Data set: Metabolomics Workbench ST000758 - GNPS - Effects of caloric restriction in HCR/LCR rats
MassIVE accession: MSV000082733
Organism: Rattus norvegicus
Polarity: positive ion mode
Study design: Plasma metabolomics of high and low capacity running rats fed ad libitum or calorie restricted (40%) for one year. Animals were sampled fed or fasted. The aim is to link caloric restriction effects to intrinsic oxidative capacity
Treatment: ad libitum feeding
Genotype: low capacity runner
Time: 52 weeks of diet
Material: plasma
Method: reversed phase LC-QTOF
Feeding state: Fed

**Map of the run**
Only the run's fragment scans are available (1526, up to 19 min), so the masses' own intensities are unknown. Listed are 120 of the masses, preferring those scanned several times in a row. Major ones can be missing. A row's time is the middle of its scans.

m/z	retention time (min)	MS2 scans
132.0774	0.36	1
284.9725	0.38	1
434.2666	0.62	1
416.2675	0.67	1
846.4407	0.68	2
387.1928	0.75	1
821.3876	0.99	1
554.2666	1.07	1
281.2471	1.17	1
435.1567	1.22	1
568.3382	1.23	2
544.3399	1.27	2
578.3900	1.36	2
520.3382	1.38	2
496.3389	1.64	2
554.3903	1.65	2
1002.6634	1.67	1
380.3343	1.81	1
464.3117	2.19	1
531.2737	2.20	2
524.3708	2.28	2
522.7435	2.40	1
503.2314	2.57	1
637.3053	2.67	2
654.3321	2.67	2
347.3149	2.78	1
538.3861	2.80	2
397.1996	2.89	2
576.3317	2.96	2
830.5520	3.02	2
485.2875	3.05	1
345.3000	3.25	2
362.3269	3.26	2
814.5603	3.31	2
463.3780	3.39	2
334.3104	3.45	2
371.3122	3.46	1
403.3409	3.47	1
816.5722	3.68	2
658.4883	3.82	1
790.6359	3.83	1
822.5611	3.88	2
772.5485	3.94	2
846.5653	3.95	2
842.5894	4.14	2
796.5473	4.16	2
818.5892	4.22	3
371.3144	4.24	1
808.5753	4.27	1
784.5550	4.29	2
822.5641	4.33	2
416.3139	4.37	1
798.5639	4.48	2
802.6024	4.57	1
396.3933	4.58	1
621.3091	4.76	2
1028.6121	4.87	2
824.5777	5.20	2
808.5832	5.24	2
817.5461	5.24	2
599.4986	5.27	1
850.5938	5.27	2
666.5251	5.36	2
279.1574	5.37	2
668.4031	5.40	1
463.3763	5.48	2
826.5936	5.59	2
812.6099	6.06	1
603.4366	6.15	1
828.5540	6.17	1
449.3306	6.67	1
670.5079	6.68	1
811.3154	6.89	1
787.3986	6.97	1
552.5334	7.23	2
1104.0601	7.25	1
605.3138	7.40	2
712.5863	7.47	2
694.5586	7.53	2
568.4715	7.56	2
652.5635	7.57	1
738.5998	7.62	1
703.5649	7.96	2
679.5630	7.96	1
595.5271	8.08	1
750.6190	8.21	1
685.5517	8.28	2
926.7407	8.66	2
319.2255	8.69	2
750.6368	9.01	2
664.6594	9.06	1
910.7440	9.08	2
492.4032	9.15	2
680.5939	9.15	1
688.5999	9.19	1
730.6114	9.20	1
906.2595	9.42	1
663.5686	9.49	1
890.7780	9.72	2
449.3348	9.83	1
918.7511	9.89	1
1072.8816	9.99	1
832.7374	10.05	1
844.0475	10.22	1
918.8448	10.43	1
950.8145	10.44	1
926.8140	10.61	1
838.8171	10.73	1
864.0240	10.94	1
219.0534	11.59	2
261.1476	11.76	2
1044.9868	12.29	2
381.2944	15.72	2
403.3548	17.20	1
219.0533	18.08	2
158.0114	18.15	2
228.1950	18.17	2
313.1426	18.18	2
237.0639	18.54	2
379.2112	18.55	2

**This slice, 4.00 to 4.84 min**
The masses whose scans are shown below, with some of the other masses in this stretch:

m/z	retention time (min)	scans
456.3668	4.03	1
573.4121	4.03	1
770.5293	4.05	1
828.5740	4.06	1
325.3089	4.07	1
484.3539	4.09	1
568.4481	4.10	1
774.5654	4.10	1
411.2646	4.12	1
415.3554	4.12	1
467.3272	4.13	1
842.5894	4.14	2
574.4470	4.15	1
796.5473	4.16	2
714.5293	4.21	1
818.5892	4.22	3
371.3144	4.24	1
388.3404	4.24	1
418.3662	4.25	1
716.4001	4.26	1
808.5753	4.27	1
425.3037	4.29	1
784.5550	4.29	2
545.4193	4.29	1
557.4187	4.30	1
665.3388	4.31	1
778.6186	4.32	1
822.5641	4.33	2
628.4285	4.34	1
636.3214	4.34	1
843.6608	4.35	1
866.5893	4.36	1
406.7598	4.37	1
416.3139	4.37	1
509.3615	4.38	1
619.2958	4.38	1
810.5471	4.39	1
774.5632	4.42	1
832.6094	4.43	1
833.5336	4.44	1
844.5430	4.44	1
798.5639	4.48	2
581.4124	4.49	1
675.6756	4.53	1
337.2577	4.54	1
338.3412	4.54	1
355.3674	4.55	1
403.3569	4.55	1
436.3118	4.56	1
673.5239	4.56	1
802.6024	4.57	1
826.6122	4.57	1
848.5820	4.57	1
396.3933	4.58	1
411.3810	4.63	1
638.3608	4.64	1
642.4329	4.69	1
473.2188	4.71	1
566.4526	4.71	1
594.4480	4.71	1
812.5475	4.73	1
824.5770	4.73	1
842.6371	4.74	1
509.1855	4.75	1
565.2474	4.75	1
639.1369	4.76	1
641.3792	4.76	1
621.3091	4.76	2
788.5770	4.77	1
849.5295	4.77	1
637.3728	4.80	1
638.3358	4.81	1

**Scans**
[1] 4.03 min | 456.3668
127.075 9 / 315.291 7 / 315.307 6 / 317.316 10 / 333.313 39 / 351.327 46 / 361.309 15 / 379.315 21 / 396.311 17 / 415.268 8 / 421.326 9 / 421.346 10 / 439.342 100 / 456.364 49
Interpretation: Likely formula C26H46O5 ([M+NH4]+, ion C26H50NO5+). This scan alone may not settle the call. Confidence 0.83.
Ranked candidates for C26H46O5 [M+NH4]+:
  CCCCCCCCCCCCCCCCCC=C1CC(CO)(COC(C)=O)OC1=O (0.19)
  none of these (0.81)
Peak formulas, by exact mass:
  456.364: precursor
  439.342: C26H47O5+ (loss of NH3)
  396.311: C23H42NO4+ (loss of C3H8O)
  361.309: C24H41O2+
  351.327: C23H43O2+
  315.307: C23H39+
  315.291: C19H39O3+
  127.075: C7H11O2+

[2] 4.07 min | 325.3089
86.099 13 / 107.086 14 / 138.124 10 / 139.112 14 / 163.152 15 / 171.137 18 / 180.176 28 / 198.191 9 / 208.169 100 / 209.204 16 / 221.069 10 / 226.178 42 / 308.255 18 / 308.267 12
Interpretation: Low-mass fragments fit 139.112 C9H15O+, 107.086 C8H11+.

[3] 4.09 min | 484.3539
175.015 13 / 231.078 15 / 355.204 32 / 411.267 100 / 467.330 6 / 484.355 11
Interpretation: Tentative formulas, best first: C27H51NO4P+, score 0.18; C26H50N3O3S+, score 0.10; C29H46N3O3+, score 0.09.

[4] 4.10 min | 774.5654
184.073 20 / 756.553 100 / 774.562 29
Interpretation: Likely the lipid PC 34:2;O (C42H80NO9P, [M+H]+). Confidence 0.75.
Peak formulas, by exact mass:
  774.562: precursor
  756.553: C42H79NO8P+ (loss of H2O)
  184.073: C5H15NO4P+

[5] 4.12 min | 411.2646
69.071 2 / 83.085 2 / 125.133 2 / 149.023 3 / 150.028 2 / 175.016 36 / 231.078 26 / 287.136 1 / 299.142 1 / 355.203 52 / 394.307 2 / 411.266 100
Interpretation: Tentative composition C23H40O4P+. Confidence 0.57.
Ranked candidates for C23H39O4P [M+H]+:
  CCCCOP(=O)(OCCCC)Oc1ccc(C2CCC(CCC)CC2)cc1 (in silico) (0.15)
  none of these (0.85)
Peak formulas, by exact mass:
  411.266: precursor
  355.203: C19H32O4P+ (loss of C4H8)
  231.078: C10H16O4P+
  175.016: C6H8O4P+

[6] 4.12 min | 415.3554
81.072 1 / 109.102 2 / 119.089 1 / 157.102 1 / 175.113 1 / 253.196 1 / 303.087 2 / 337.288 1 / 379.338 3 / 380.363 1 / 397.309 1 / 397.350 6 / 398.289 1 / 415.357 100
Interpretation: Tentative composition C28H47O2+.

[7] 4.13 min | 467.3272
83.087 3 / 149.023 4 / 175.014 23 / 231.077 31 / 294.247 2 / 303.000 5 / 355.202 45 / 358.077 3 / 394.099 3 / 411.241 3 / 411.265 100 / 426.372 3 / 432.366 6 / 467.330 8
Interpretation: Mass differences fit C4H8 to 411.265. Tentative formulas, best first: C29H43N2O3+, score 0.26.

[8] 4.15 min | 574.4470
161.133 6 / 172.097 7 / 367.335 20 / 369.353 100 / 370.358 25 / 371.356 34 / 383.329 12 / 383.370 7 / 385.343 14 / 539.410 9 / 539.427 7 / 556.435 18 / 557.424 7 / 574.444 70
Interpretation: Tentative composition C35H60NO5+. Confidence 0.74.
Peak formulas, by exact mass:
  574.444: precursor
  557.424: C35H57O5+ (loss of NH3)
  556.435: C35H58NO4+ (loss of H2O)
  539.410: C35H55O4+ (loss of H2O + NH3)
  371.356: C26H45N+•
  369.353: C27H45+
  367.335: C27H43+
  172.097: C8H14NO3+
  161.133: C12H17+

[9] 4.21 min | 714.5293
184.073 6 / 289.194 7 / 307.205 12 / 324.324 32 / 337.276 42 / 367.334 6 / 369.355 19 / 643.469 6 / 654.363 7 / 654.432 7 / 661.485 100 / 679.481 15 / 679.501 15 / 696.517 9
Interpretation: Tentative composition C43H72NO7+. Confidence 0.79.
Peak formulas, by exact mass:
  696.517: C43H70NO6+ (loss of H2O)
  661.485: C43H65O5+ (loss of 2 H2O + NH3)
  643.469: C43H63O4+
  337.276: C21H37O3+
  307.205: C22H27O+
  289.194: C22H25+

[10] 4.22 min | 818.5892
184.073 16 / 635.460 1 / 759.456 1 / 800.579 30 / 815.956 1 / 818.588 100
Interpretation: Tentatively the lipid PC 36:2;O2 (C44H84NO10P, [M+H]+). Confidence 0.68.
Peak formulas, by exact mass:
  818.588: precursor
  800.579: C44H83NO9P+ (loss of H2O)
  184.073: C5H15NO4P+

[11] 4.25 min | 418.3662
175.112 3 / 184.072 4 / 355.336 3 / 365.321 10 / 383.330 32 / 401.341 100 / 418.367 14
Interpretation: Composition C27H48NO2+; not identified further. Confidence 1.00.
Peak formulas, by exact mass:
  418.367: precursor
  401.341: C27H45O2+ (loss of NH3)
  383.330: C27H43O+ (loss of H2O + NH3)
  365.321: C27H41+ (loss of 2 H2O + NH3)

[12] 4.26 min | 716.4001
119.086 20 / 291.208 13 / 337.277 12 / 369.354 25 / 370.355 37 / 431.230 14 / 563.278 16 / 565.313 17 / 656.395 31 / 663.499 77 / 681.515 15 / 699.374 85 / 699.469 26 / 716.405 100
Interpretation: Mass differences fit NH3 to 699.374. Low-mass fragments fit 119.086 C9H11+.

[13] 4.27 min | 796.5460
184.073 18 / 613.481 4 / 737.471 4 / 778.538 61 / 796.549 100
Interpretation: Comes out with scan 4, and together they fit one molecule, C42H80NO9P, as [M+H]+ there and [M+Na]+ here. Without that clue: Tentative composition C44H79NO9P+. Confidence 0.58.
Peak formulas, by exact mass:
  796.549: precursor
  778.538: C44H77NO8P+ (loss of H2O)
  737.471: C41H70O9P+ (loss of C3H9N)
  184.073: C5H15NO4P+

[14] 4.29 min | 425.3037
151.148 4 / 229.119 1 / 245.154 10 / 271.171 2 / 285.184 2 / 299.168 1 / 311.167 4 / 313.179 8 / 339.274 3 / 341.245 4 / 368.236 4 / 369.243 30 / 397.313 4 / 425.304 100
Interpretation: Tentative composition C28H41O3+. Confidence 0.87.
Peak formulas, by exact mass:
  425.304: precursor
  369.243: C24H33O3+ (loss of C4H8)
  368.236: C24H32O3+•
  313.179: C20H25O3+
  285.184: C19H25O2+
  271.171: C18H23O2+
  245.154: C16H21O2+
  151.148: C11H19+

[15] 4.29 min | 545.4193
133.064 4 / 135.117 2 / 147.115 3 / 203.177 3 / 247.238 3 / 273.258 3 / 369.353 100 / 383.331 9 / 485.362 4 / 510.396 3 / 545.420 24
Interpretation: Tentatively COCCOC(=O)CCC(=O)OC1CCC2(C)C(=CCC3C2CCC2(C)C(C(C)CCCC(C)C)CCC32)C1 or a related isomer (C34H56O5, [M+H]+). Confidence 0.51.
Ranked candidates for C34H56O5 [M+H]+:
  COCCOC(=O)CCC(=O)OC1CCC2(C)C(=CCC3C2CCC2(C)C(C(C)CCCC(C)C)CCC32)C1 (0.41)
  CC(C)CCCC(C)C1CCC2C3CC=C4CC(OC(=O)OCC5(C)OOC5(C)C)CCC4(C)C3CCC12C (0.18)
  none of these (0.41)
Peak formulas, by exact mass:
  545.420: precursor
  485.362: C31H49O4+ (loss of C3H8O)
  383.331: C27H43O+
  369.353: C27H45+
  133.064: C9H9O+

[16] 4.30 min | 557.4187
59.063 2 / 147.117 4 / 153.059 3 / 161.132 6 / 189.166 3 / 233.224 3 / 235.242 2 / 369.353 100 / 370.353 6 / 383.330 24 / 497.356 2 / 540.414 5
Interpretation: Likely formula C35H56O5 ([M+H]+, ion C35H57O5+). Confidence 0.71.
Ranked candidates for C35H56O5 [M+H]+:
  C=CCOC(=O)C(C)COC(=O)OC1CCC2(C)C(=CCC3C2CCC2(C)C(C(C)CCCC(C)C)CCC32)C1 (0.07)
  CC(C)CCCC(C)C1CCC2C3CC=C4CC(OCCC5CC(C(=O)O)(C(=O)O)C5)CCC4(C)C3CCC12C (0.05)
  none of these (0.88)
Peak formulas, by exact mass:
  383.330: C27H43O+
  369.353: C27H45+
  161.132: C12H17+

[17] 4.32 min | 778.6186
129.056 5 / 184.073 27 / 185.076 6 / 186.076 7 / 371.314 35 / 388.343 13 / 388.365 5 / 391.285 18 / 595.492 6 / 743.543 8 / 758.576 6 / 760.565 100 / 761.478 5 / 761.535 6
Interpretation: Tentative composition C46H84NO8+. Another ion of the same compound would help confirm this.

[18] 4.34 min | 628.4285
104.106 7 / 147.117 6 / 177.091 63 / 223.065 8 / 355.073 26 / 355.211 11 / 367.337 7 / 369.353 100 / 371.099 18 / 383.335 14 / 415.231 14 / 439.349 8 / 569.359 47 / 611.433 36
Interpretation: Mass differences fit C3H9N to 569.359. Low-mass fragments fit 147.117 C11H15+, 104.106 C5H14NO+.

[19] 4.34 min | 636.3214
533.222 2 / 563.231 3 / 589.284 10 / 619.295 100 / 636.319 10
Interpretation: Mass differences fit NH3 to 619.295. Tentative formulas, best first: C42H42N3O3+, score 0.16.

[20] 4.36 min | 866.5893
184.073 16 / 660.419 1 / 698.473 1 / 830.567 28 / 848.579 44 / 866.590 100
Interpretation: Tentatively the lipid PC 40:6;O2 (C48H84NO10P, [M+H]+). Confidence 0.59.
Peak formulas, by exact mass:
  866.590: precursor
  848.579: C48H83NO9P+ (loss of H2O)
  830.567: C48H81NO8P+ (loss of 2 H2O)
  184.073: C5H15NO4P+

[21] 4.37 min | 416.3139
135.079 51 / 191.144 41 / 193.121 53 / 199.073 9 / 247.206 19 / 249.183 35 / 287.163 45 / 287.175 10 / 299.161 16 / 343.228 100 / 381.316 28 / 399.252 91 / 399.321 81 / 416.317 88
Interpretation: Tentative composition C26H42NO3+. This scan alone may not settle the call.

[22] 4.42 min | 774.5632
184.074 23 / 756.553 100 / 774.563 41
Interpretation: Likely the lipid PC 34:2;O (C42H80NO9P, [M+H]+). Confidence 0.75.
Peak formulas, by exact mass:
  774.563: precursor
  756.553: C42H79NO8P+ (loss of H2O)
  184.074: C5H15NO4P+

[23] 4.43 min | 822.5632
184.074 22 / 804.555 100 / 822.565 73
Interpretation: Likely the lipid PC 38:6;O (C46H80NO9P, [M+H]+). Confidence 0.83.
Peak formulas, by exact mass:
  822.565: precursor
  804.555: C46H79NO8P+ (loss of H2O)
  184.074: C5H15NO4P+

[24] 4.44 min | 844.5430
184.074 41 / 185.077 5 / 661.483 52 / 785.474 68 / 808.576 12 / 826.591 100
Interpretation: Tentative composition C46H80NNaO9P+. This scan alone may not settle the call. Confidence 0.78.
Peak formulas, by exact mass:
  785.474: C43H71NaO9P+ (loss of C3H9N)

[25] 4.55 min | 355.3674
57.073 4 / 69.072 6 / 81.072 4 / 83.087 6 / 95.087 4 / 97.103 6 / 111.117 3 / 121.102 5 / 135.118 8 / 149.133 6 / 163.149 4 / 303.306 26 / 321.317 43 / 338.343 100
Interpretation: Tentative composition C22H47N2O+. Confidence 0.81.
Peak formulas, by exact mass:
  338.343: C22H44NO+ (loss of NH3)
  149.133: C11H17+
  135.118: C10H15+
  121.102: C9H13+

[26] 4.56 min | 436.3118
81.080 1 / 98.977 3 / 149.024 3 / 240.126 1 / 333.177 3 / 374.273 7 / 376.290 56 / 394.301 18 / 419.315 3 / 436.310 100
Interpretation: Mass differences fit C2H2O to 394.301, C2H4O2 to 376.290.

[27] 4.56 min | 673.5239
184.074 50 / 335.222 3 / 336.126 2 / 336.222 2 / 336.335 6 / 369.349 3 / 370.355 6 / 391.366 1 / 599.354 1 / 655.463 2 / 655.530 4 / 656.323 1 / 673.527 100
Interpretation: Fragments are those of a sphingomyelin. Mass fits SM 32:2;O2, C37H73N2O6P, as [M+H]+. Only the total of carbons and double bonds is known.
Peak formulas, by exact mass:
  673.527: precursor
  369.349: C22H45N2O2+
  184.074: C5H15NO4P+

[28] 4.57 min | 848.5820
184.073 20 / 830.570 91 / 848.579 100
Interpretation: Likely the lipid PC 40:7;O (C48H82NO9P, [M+H]+). This scan alone may not settle the call. Confidence 0.77.
Peak formulas, by exact mass:
  848.579: precursor
  830.570: C48H81NO8P+ (loss of H2O)
  184.073: C5H15NO4P+

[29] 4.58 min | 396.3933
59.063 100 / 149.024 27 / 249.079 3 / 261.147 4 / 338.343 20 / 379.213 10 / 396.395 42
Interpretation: Tentative composition C24H50N3O+. Another ion of the same compound would help confirm this. Much of the strong signal is not assigned to this ion.

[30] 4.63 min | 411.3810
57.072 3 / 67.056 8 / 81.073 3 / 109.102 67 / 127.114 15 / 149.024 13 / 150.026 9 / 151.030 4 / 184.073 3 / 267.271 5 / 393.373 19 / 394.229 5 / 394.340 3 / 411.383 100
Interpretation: Tentative composition C26H51O3+. This scan alone may not settle the call. Confidence 0.74.
Ranked candidates for C26H50O3 [M+H]+:
  6-(oxiran-2-yl)hexyl octadecanoate, CCCCCCCCCCCCCCCCCC(=O)OCCCCCCC1CO1 (0.07)
  5-(6-oxotridecan-5-yloxy)tridecan-6-one, CCCCCCCC(=O)C(CCCC)OC(CCCC)C(=O)CCCCCCC (0.03)
  none of these (0.90)
Peak formulas, by exact mass:
  411.383: precursor
  393.373: C26H49O2+ (loss of H2O)
  109.102: C8H13+

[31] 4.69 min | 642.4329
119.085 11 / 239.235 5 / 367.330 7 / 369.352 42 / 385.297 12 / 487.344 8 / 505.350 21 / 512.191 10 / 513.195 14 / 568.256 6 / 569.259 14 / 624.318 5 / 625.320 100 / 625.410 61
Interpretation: Mass differences fit NH3 to 625.410. Low-mass fragments fit 119.085 C9H11+.

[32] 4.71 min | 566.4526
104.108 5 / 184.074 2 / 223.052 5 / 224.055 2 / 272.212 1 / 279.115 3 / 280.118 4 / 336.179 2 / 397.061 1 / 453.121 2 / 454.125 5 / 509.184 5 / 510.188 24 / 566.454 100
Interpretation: Tentative composition C30H65NO6P+.

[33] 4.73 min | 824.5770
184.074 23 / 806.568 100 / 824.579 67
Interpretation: Tentative composition C46H83NO9P+. Another ion of the same compound would help confirm this. Confidence 0.62.
Peak formulas, by exact mass:
  824.579: precursor
  806.568: C46H81NO8P+ (loss of H2O)
  184.074: C5H15NO4P+

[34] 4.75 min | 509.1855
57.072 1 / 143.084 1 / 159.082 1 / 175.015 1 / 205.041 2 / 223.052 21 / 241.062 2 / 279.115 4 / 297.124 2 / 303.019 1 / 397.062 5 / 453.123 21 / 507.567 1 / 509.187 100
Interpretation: Reads as metal adduct ion. Confidence 0.66.

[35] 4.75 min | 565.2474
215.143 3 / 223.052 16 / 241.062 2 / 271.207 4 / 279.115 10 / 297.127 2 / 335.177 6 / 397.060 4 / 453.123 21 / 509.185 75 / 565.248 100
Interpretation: Tentative composition C29H43O7P2+. Confidence 0.58.
Peak formulas, by exact mass:
  565.248: precursor
  509.185: C25H35O7P2+ (loss of C4H8)
  453.123: C21H27O7P2+
  397.060: C17H19O7P2+
  335.177: C19H28O3P+
  279.115: C15H20O3P+
  271.207: C19H27O+
  223.052: C11H12O3P+

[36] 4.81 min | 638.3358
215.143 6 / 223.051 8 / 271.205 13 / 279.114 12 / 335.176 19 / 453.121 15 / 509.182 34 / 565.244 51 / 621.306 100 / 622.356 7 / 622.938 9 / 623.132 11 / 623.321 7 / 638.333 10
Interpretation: Tentative composition C33H54NO7P2+. Another ion of the same compound would help confirm this.

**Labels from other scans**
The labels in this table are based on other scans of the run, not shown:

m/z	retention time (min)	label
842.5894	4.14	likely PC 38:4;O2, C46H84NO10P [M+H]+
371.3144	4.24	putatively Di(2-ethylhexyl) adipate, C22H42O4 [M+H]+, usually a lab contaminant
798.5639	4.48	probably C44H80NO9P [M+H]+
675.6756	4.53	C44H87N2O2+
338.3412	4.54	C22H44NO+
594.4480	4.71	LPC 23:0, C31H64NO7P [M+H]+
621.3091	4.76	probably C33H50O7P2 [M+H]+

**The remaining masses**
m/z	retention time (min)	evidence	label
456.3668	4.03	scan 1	probably C26H46O5 [M+NH4]+
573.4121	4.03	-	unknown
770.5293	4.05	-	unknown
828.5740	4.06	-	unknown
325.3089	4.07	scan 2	unknown
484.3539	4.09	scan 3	unknown
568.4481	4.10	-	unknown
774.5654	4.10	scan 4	likely PC 34:2;O, C42H80NO9P [M+H]+
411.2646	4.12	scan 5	tentatively C23H40O4P+
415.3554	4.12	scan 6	tentatively C28H47O2+
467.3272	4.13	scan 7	unknown
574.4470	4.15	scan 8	tentatively C35H60NO5+
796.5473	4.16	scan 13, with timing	tentatively C44H79NO9P+, though it may just be [M+Na]+ of the molecule that gives 774.5654 (likely PC 34:2;O)
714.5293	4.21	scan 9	tentatively C43H72NO7+
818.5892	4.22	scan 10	tentatively PC 36:2;O2, C44H84NO10P [M+H]+
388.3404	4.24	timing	probably [M+NH4]+ of the molecule that gives 371.3144 (putatively Di(2-ethylhexyl) adipate), usually a lab contaminant
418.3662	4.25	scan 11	C27H48NO2+
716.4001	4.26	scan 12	unknown
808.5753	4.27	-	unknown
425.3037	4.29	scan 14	tentatively C28H41O3+
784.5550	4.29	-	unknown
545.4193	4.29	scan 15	tentatively COCCOC(=O)CCC(=O)OC1CCC2(C)C(=CCC3C2CCC2(C)C(C(C)CCCC(C)C)CCC32)C1 or an isomer, C34H56O5 [M+H]+
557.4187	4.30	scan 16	probably C35H56O5 [M+H]+
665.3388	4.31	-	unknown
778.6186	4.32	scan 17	tentatively C46H84NO8+
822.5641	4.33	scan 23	likely PC 38:6;O, C46H80NO9P [M+H]+
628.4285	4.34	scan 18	unknown
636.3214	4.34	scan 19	unknown
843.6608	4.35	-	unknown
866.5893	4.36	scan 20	tentatively PC 40:6;O2, C48H84NO10P [M+H]+
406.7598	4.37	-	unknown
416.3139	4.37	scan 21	tentatively C26H42NO3+
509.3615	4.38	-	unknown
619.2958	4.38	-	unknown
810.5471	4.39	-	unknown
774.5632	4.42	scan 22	likely PC 34:2;O, C42H80NO9P [M+H]+
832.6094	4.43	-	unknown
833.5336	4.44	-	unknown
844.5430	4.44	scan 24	tentatively C46H80NNaO9P+
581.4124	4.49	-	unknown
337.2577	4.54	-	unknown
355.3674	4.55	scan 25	tentatively C22H47N2O+
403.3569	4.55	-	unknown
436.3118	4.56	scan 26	unknown
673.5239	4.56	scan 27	SM 32:2;O2, C37H73N2O6P [M+H]+
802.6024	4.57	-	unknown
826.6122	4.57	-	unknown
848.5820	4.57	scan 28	likely PC 40:7;O, C48H82NO9P [M+H]+
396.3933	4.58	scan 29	tentatively C24H50N3O+ (the spectrum may be mixed)
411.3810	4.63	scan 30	tentatively C26H51O3+
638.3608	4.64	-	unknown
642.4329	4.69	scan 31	unknown
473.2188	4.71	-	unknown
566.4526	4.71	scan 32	tentatively C30H65NO6P+
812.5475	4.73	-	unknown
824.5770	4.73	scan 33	tentatively C46H83NO9P+
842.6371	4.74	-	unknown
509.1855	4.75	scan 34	probably a metal adduct ion
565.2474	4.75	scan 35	tentatively C29H43O7P2+
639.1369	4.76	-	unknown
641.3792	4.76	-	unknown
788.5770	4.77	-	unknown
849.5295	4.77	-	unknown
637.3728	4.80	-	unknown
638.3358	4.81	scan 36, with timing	probably [M+NH4]+ of the molecule that gives 621.3091 (C33H50O7P2)

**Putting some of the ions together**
- At 4.24 min, 2 masses probably come from one molecule, putatively Di(2-ethylhexyl) adipate (C22H42O4), usually a lab contaminant: 371.3144 [M+H]+ and 388.3404 [M+NH4]+.
- At 4.76 min, 2 masses probably come from one molecule, C33H50O7P2: 621.3091 [M+H]+ and 638.3358 [M+NH4]+.